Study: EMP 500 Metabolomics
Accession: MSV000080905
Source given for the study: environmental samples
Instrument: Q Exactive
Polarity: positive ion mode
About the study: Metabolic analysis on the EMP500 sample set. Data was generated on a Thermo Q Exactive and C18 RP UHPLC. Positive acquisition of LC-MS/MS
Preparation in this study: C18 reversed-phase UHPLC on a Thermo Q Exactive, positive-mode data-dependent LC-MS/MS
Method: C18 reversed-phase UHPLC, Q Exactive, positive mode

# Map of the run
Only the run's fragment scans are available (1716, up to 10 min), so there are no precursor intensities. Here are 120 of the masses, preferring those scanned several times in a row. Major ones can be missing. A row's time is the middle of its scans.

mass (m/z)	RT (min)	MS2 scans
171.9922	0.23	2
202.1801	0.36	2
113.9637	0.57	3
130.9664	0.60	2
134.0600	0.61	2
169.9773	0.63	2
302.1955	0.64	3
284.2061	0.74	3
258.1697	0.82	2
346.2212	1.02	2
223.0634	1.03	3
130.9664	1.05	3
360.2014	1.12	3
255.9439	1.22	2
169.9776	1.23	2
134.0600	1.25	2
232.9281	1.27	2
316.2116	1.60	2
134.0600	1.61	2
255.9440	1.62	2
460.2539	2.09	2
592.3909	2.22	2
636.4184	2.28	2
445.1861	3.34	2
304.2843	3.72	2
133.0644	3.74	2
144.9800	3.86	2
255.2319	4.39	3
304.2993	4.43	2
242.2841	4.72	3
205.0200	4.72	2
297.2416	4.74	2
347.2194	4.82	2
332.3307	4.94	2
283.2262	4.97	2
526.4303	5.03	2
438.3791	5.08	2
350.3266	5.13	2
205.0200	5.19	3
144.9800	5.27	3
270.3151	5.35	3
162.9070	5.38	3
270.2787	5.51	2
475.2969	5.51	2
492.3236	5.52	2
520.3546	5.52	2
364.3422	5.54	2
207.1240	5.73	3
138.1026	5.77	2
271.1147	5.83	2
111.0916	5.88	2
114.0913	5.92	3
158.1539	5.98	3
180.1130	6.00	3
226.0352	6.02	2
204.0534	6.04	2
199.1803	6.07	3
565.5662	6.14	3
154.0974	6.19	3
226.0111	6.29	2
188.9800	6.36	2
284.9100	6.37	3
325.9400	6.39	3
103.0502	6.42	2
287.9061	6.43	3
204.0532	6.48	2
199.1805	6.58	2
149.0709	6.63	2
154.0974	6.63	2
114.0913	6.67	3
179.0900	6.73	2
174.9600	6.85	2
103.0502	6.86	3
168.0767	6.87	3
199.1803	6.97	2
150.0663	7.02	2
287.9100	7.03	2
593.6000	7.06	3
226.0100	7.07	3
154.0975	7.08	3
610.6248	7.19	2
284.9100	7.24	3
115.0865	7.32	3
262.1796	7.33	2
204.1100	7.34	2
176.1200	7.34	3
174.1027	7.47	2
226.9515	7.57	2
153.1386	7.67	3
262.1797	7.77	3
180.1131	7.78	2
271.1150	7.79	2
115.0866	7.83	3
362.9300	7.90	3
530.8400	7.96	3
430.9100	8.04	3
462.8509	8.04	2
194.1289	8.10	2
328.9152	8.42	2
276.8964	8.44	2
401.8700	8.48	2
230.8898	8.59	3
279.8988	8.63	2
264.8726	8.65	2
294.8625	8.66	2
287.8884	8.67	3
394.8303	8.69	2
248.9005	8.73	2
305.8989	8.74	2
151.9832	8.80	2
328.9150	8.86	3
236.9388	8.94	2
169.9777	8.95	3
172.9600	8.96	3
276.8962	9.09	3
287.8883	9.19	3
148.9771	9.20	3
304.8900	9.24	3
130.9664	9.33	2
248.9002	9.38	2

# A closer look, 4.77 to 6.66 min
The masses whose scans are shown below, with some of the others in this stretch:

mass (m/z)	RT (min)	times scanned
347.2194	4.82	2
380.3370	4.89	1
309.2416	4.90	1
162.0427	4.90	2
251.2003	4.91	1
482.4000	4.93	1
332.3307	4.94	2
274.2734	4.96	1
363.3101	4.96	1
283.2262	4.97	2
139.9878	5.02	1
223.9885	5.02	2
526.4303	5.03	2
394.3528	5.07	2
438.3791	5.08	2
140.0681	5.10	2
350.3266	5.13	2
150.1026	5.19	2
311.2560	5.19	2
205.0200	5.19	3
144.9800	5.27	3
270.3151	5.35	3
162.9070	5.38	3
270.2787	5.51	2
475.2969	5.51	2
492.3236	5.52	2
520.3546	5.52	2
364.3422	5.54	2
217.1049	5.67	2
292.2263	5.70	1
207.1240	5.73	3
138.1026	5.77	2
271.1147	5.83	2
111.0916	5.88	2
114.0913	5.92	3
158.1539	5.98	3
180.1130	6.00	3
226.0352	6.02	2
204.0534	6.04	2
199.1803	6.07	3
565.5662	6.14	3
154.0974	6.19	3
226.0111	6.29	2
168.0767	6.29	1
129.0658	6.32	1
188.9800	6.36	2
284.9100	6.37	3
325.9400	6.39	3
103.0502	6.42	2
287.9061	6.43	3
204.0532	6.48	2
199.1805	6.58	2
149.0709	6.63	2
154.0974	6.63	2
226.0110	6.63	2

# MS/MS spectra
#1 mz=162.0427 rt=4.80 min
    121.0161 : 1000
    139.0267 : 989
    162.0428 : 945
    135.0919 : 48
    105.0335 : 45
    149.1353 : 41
Reads as calcium adduct ion (CaC2H10N4O2+). Confidence 0.67.

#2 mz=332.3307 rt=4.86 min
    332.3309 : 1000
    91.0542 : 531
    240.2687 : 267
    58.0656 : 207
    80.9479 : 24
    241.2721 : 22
Likely Benzyl-dimethyl-tetradecylammonium, CCCCCCCCCCCCCC[N+](C)(C)Cc1ccccc1 or a close isomer (C23H42N, [M]+). Confidence 0.86. Class: Benzene and substituted derivatives.
Fragment ions:
332.3309 precursor
240.2687 C16H34N+ (loss of C7H8)
91.0542 C7H7+
58.0656 C3H8N+

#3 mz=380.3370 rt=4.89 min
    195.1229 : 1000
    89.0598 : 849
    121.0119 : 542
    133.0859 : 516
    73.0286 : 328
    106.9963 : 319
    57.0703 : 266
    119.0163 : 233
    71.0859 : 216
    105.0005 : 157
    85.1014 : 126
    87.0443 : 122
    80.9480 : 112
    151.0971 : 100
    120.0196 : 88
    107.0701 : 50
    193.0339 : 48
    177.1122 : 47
Likely 3,6,9,12-Tetraoxatetracosan-1-ol, CCCCCCCCCCCCOCCOCCOCCOCCO or a close isomer (C20H42O5, [M+NH4]+). Confidence 0.75. Class: Organooxygen compounds.
Candidates for C20H42O5 [M+NH4]+, with the chance of each:
3,6,9,12-Tetraoxatetracosan-1-ol, CCCCCCCCCCCCOCCOCCOCCOCCO (43%)
2-[2-[2-[2-(2-methylundecoxy)ethoxy]ethoxy]ethoxy]ethanol, CCCCCCCCCC(C)COCCOCCOCCOCCO (3%)
not listed (54%)
Fragment ions:
195.1229 C8H19O5+
151.0971 C6H15O4+
107.0701 C4H11O3+
87.0443 C4H7O2+
85.1014 C6H13+
73.0286 C3H5O2+
71.0859 C5H11+
57.0703 C4H9+

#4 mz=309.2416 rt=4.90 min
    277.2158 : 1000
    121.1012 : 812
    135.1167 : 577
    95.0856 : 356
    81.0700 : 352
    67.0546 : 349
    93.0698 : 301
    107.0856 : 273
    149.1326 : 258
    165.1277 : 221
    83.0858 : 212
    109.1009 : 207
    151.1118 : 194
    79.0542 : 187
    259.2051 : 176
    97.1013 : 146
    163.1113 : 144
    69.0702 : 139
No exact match. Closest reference: FA 18:1;O methyl ester ([M+H-H2O]+ 295.2632), shifted by +13.9793 (+O -H2). That gives C19H33O3+. The scaffold is a hypothesis.
Fragment ions:
277.2158 C18H29O2+ (loss of CH4O)
259.2051 C18H27O+
165.1277 C11H17O+
163.1113 C11H15O+
151.1118 C10H15O+
149.1326 C11H17+
135.1167 C10H15+
121.1012 C9H13+
109.1009 C8H13+
107.0856 C8H11+
97.1013 C7H13+
95.0856 C7H11+
93.0698 C7H9+
83.0858 C6H11+
81.0700 C6H9+
79.0542 C6H7+
69.0702 C5H9+
67.0546 C5H7+

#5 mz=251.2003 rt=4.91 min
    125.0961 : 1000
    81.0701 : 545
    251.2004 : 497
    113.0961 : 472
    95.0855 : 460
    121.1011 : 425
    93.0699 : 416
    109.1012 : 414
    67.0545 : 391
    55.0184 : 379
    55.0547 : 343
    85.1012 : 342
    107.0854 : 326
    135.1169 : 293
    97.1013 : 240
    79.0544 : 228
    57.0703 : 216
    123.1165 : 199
Composition C16H27O2+; not identified further. Confidence 1.00.
Fragment ions:
251.2004 precursor
135.1169 C10H15+
125.0961 C8H13O+
123.1165 C9H15+
121.1011 C9H13+
113.0961 C7H13O+
109.1012 C8H13+
107.0854 C8H11+
97.1013 C7H13+
95.0855 C7H11+
93.0699 C7H9+
85.1012 C6H13+
81.0701 C6H9+
79.0544 C6H7+
67.0545 C5H7+
57.0703 C4H9+
55.0547 C4H7+
55.0184 C3H3O+

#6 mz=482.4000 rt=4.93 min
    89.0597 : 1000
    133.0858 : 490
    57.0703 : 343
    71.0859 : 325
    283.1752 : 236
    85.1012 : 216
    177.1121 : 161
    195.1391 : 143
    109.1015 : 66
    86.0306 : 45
Ion formula probably C32H52NO2+. Another ion of the same compound would help confirm this. Confidence 0.79.
Fragment ions:
195.1391 C12H19O2+
109.1015 C8H13+
85.1012 C6H13+
71.0859 C5H11+
57.0703 C4H9+

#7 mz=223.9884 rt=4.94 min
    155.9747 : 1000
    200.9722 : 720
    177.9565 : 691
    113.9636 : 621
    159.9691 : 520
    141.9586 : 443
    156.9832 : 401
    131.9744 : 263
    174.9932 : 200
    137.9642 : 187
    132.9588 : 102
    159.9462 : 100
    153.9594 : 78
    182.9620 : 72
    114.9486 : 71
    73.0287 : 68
Likely inorganic or metal-containing ion. Confidence 0.80.

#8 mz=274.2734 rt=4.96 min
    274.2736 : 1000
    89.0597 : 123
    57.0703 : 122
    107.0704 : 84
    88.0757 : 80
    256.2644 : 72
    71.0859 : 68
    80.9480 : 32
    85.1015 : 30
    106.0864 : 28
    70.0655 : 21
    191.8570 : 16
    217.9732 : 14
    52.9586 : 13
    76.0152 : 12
Composition C16H36NO2+; not identified further. Confidence 0.99. Class: Fatty Acyls.
Fragment ions:
274.2736 precursor
256.2644 C16H34NO+ (loss of H2O)
85.1015 C6H13+
71.0859 C5H11+
57.0703 C4H9+

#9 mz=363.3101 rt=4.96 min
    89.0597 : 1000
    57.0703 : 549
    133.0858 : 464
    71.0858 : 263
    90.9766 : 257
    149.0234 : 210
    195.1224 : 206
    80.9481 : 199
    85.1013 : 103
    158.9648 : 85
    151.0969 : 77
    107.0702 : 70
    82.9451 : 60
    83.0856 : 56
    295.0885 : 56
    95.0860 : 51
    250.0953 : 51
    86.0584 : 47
Comes out with scan 3, and together they fit one molecule, C20H42O5, as [M+NH4]+ there and [M+H]+ here. Tentative: 3,6,9,12-Tetraoxatetracosan-1-ol (C20H42O5, [M+H]+), CCCCCCCCCCCCOCCOCCOCCOCCO, or a close isomer. Chain, branch and double-bond positions are not determined.
Fragment ions:
195.1224 C8H19O5+
151.0969 C6H15O4+
107.0702 C4H11O3+
85.1013 C6H13+
83.0856 C6H11+
71.0858 C5H11+
57.0703 C4H9+

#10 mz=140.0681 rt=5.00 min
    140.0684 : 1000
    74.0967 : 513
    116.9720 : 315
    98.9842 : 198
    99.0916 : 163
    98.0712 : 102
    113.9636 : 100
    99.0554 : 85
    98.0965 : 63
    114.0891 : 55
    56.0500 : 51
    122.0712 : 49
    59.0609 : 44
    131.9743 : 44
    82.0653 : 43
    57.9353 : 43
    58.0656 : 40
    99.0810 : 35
Fragments with one fitting formula: 99.0554 C4H7N2O+, 58.0656 C3H8N+, 56.0500 C3H6N+. Formula: undetermined. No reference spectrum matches.

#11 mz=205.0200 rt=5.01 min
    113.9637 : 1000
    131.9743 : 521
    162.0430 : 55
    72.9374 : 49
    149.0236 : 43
Likely inorganic or metal-containing ion. Confidence 0.80.

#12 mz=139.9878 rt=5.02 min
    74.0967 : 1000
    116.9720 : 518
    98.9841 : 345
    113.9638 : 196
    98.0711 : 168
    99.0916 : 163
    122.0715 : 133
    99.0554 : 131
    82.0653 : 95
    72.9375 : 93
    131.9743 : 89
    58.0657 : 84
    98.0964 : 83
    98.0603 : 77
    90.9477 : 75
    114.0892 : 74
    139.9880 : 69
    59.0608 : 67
Likely inorganic or metal-containing ion. This scan alone may not settle the call. Confidence 0.78.

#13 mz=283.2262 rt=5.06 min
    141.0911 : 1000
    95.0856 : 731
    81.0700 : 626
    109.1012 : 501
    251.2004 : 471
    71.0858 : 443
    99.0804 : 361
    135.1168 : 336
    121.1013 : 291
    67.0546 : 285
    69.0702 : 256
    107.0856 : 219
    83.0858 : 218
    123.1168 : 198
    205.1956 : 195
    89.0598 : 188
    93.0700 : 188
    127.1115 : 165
A weak lead: FA 16:2;O methyl ester, C17H30O3, [M+H]+. Confidence 0.51.
Fragment ions:
251.2004 C16H27O2+ (loss of CH4O)
205.1956 C15H25+ (loss of C2H6O3)
141.0911 C8H13O2+
135.1168 C10H15+
127.1115 C8H15O+
123.1168 C9H15+
121.1013 C9H13+
109.1012 C8H13+
107.0856 C8H11+
99.0804 C6H11O+
95.0856 C7H11+
93.0700 C7H9+
83.0858 C6H11+
81.0700 C6H9+
71.0858 C5H11+
69.0702 C5H9+
67.0546 C5H7+

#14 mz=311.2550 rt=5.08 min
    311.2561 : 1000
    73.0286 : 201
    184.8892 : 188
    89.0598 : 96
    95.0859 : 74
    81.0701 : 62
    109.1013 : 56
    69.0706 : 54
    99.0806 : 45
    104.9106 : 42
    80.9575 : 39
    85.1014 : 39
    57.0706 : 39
Likely formula C17H36O3 ([M+Na]+, ion C17H36NaO3+). Another ion of the same compound would help confirm this. Confidence 0.86.
Fragment ions:
311.2561 precursor
109.1013 C8H13+
99.0806 C6H11O+
95.0859 C7H11+
85.1014 C6H13+
81.0701 C6H9+
73.0286 C3H5O2+
69.0706 C5H9+
57.0706 C4H9+

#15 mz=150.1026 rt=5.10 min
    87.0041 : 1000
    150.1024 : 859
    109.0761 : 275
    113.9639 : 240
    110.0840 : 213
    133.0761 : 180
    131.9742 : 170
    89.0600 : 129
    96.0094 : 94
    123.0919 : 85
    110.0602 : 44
Composition C8H12N3+; not identified further. This scan alone may not settle the call.

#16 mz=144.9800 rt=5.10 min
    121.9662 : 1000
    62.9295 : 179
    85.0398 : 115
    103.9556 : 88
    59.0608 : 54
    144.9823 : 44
Likely inorganic or metal-containing ion. This scan alone may not settle the call. Confidence 0.70.

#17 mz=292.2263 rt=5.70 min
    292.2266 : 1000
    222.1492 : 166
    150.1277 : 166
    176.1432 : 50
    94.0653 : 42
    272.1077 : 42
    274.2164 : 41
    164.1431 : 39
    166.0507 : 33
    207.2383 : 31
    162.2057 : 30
Composition C18H30NO2+; not identified further. Confidence 0.99.
Fragment ions:
292.2266 precursor
274.2164 C18H28NO+ (loss of H2O)
222.1492 C13H20NO2+ (loss of C5H10)
176.1432 C12H18N+
164.1431 C11H18N+
150.1277 C10H16N+
94.0653 C6H8N+

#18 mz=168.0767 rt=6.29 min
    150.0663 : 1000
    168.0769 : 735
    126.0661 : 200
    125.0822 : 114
Likely formula C7H9N3O2 ([M+H]+, ion C7H10N3O2+). Confidence 0.96.
Candidates for C7H9N3O2 [M+H]+, with the chance of each:
N-(6-methoxypyrimidin-4-yl)acetamide, COc1cc(NC(C)=O)ncn1 (6%)
CC(=O)c1c(N)nc(C)[nH]c1=O (in silico) (4%)
N-(2-methyl-6-oxo-1H-pyrimidin-4-yl)acetamide, CC(=O)Nc1cc(=O)[nH]c(C)n1 (in silico) (3%)
not listed (87%)
Fragment ions:
168.0769 precursor
150.0663 C7H8N3O+ (loss of H2O)
126.0661 C5H8N3O+ (loss of C2H2O)

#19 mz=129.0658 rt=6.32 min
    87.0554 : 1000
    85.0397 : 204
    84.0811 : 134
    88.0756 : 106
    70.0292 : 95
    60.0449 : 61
Composition C5H9N2O2+; not identified further. Confidence 1.00.
Fragment ions:
87.0554 C3H7N2O+ (loss of C2H2O)
85.0397 C3H5N2O+ (loss of C2H4O)
70.0292 C3H4NO+ (loss of C2H5NO)
60.0449 C2H6NO+ (loss of C3H3NO)

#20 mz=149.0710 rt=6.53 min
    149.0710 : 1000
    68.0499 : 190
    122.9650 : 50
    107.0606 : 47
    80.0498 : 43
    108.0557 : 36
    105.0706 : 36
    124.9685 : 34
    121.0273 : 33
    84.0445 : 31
Composition C8H9N2O+; not identified further. Confidence 0.99.
Fragment ions:
149.0710 precursor
107.0606 C6H7N2+ (loss of C2H2O)
84.0445 C4H6NO+ (loss of C4H3N)
80.0498 C5H6N+ (loss of C3H3NO)
68.0499 C4H6N+ (loss of C4H3NO)

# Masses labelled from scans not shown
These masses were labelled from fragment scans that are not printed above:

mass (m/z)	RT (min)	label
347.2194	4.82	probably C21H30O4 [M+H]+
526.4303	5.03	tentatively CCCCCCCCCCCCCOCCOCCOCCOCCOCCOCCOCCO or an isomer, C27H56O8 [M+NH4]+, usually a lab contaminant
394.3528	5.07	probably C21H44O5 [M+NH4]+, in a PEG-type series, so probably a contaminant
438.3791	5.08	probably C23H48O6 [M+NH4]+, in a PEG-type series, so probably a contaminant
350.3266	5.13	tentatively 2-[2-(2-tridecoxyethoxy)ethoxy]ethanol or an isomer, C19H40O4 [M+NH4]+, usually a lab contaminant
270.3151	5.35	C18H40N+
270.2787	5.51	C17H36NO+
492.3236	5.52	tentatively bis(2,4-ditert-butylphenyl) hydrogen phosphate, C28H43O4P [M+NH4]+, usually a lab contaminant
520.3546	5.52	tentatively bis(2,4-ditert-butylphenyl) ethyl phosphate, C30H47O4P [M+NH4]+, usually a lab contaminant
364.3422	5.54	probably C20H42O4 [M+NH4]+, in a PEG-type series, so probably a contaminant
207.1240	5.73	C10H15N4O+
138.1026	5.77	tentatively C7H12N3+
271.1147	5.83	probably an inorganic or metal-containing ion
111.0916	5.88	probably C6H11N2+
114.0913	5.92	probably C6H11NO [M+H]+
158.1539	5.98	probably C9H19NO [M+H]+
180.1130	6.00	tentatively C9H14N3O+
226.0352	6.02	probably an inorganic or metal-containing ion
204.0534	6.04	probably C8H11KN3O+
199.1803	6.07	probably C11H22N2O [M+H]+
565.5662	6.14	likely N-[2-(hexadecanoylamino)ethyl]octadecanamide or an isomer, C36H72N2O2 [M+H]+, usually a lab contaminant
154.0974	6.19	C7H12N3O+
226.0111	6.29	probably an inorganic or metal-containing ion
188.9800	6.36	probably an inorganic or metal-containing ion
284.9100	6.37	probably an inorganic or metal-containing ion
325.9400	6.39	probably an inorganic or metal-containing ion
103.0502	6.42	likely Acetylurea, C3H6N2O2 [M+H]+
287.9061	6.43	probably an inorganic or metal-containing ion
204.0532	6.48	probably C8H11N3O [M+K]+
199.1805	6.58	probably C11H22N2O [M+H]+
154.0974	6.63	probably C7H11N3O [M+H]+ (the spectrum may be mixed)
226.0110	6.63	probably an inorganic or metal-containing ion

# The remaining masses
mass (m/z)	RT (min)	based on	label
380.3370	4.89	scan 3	likely 3,6,9,12-Tetraoxatetracosan-1-ol or an isomer, C20H42O5 [M+NH4]+, usually a lab contaminant
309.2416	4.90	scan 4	C19H33O3+
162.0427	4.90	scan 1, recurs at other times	probably a calcium adduct ion (perhaps background, or a peak's tail)
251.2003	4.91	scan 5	C16H27O2+
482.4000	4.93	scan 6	tentatively C32H52NO2+
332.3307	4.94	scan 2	likely Benzyl-dimethyl-tetradecylammonium or an isomer, C23H42N [M]+, usually a lab contaminant
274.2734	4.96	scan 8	C16H36NO2+
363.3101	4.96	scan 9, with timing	probably [M+H]+ of the molecule that gives 380.3370 (likely 3,6,9,12-Tetraoxatetracosan-1-ol or an isomer), usually a lab contaminant
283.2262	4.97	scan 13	tentatively FA 16:2;O methyl ester, C17H30O3 [M+H]+
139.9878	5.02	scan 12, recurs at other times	probably an inorganic or metal-containing ion (perhaps background, or a peak's tail)
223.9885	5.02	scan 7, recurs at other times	probably an inorganic or metal-containing ion (perhaps background, or a peak's tail)
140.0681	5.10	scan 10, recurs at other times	unassigned (perhaps background, or a peak's tail)
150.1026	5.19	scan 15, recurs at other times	probably C8H12N3+ (perhaps background, or a peak's tail)
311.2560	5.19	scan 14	probably C17H36O3 [M+Na]+
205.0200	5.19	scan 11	probably an inorganic or metal-containing ion
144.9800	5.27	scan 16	probably an inorganic or metal-containing ion
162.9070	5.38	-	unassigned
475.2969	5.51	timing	probably [M+H]+ of the molecule that gives 492.3236 (C28H43O4P), usually a lab contaminant
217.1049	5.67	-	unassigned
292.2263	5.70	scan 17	C18H30NO2+
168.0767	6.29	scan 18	probably C7H9N3O2 [M+H]+
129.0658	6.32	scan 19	C5H9N2O2+
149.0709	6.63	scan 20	C8H9N2O+

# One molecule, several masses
- At 4.89 min, 2 masses probably come from one molecule, likely 3,6,9,12-Tetraoxatetracosan-1-ol or an isomer (C20H42O5), usually a lab contaminant: 380.3370 [M+NH4]+ and 363.3101 [M+H]+.
- At 5.52 min, 2 masses probably come from one molecule, tentatively bis(2,4-ditert-butylphenyl) hydrogen phosphate (C28H43O4P), usually a lab contaminant: 492.3236 [M+NH4]+ and 475.2969 [M+H]+.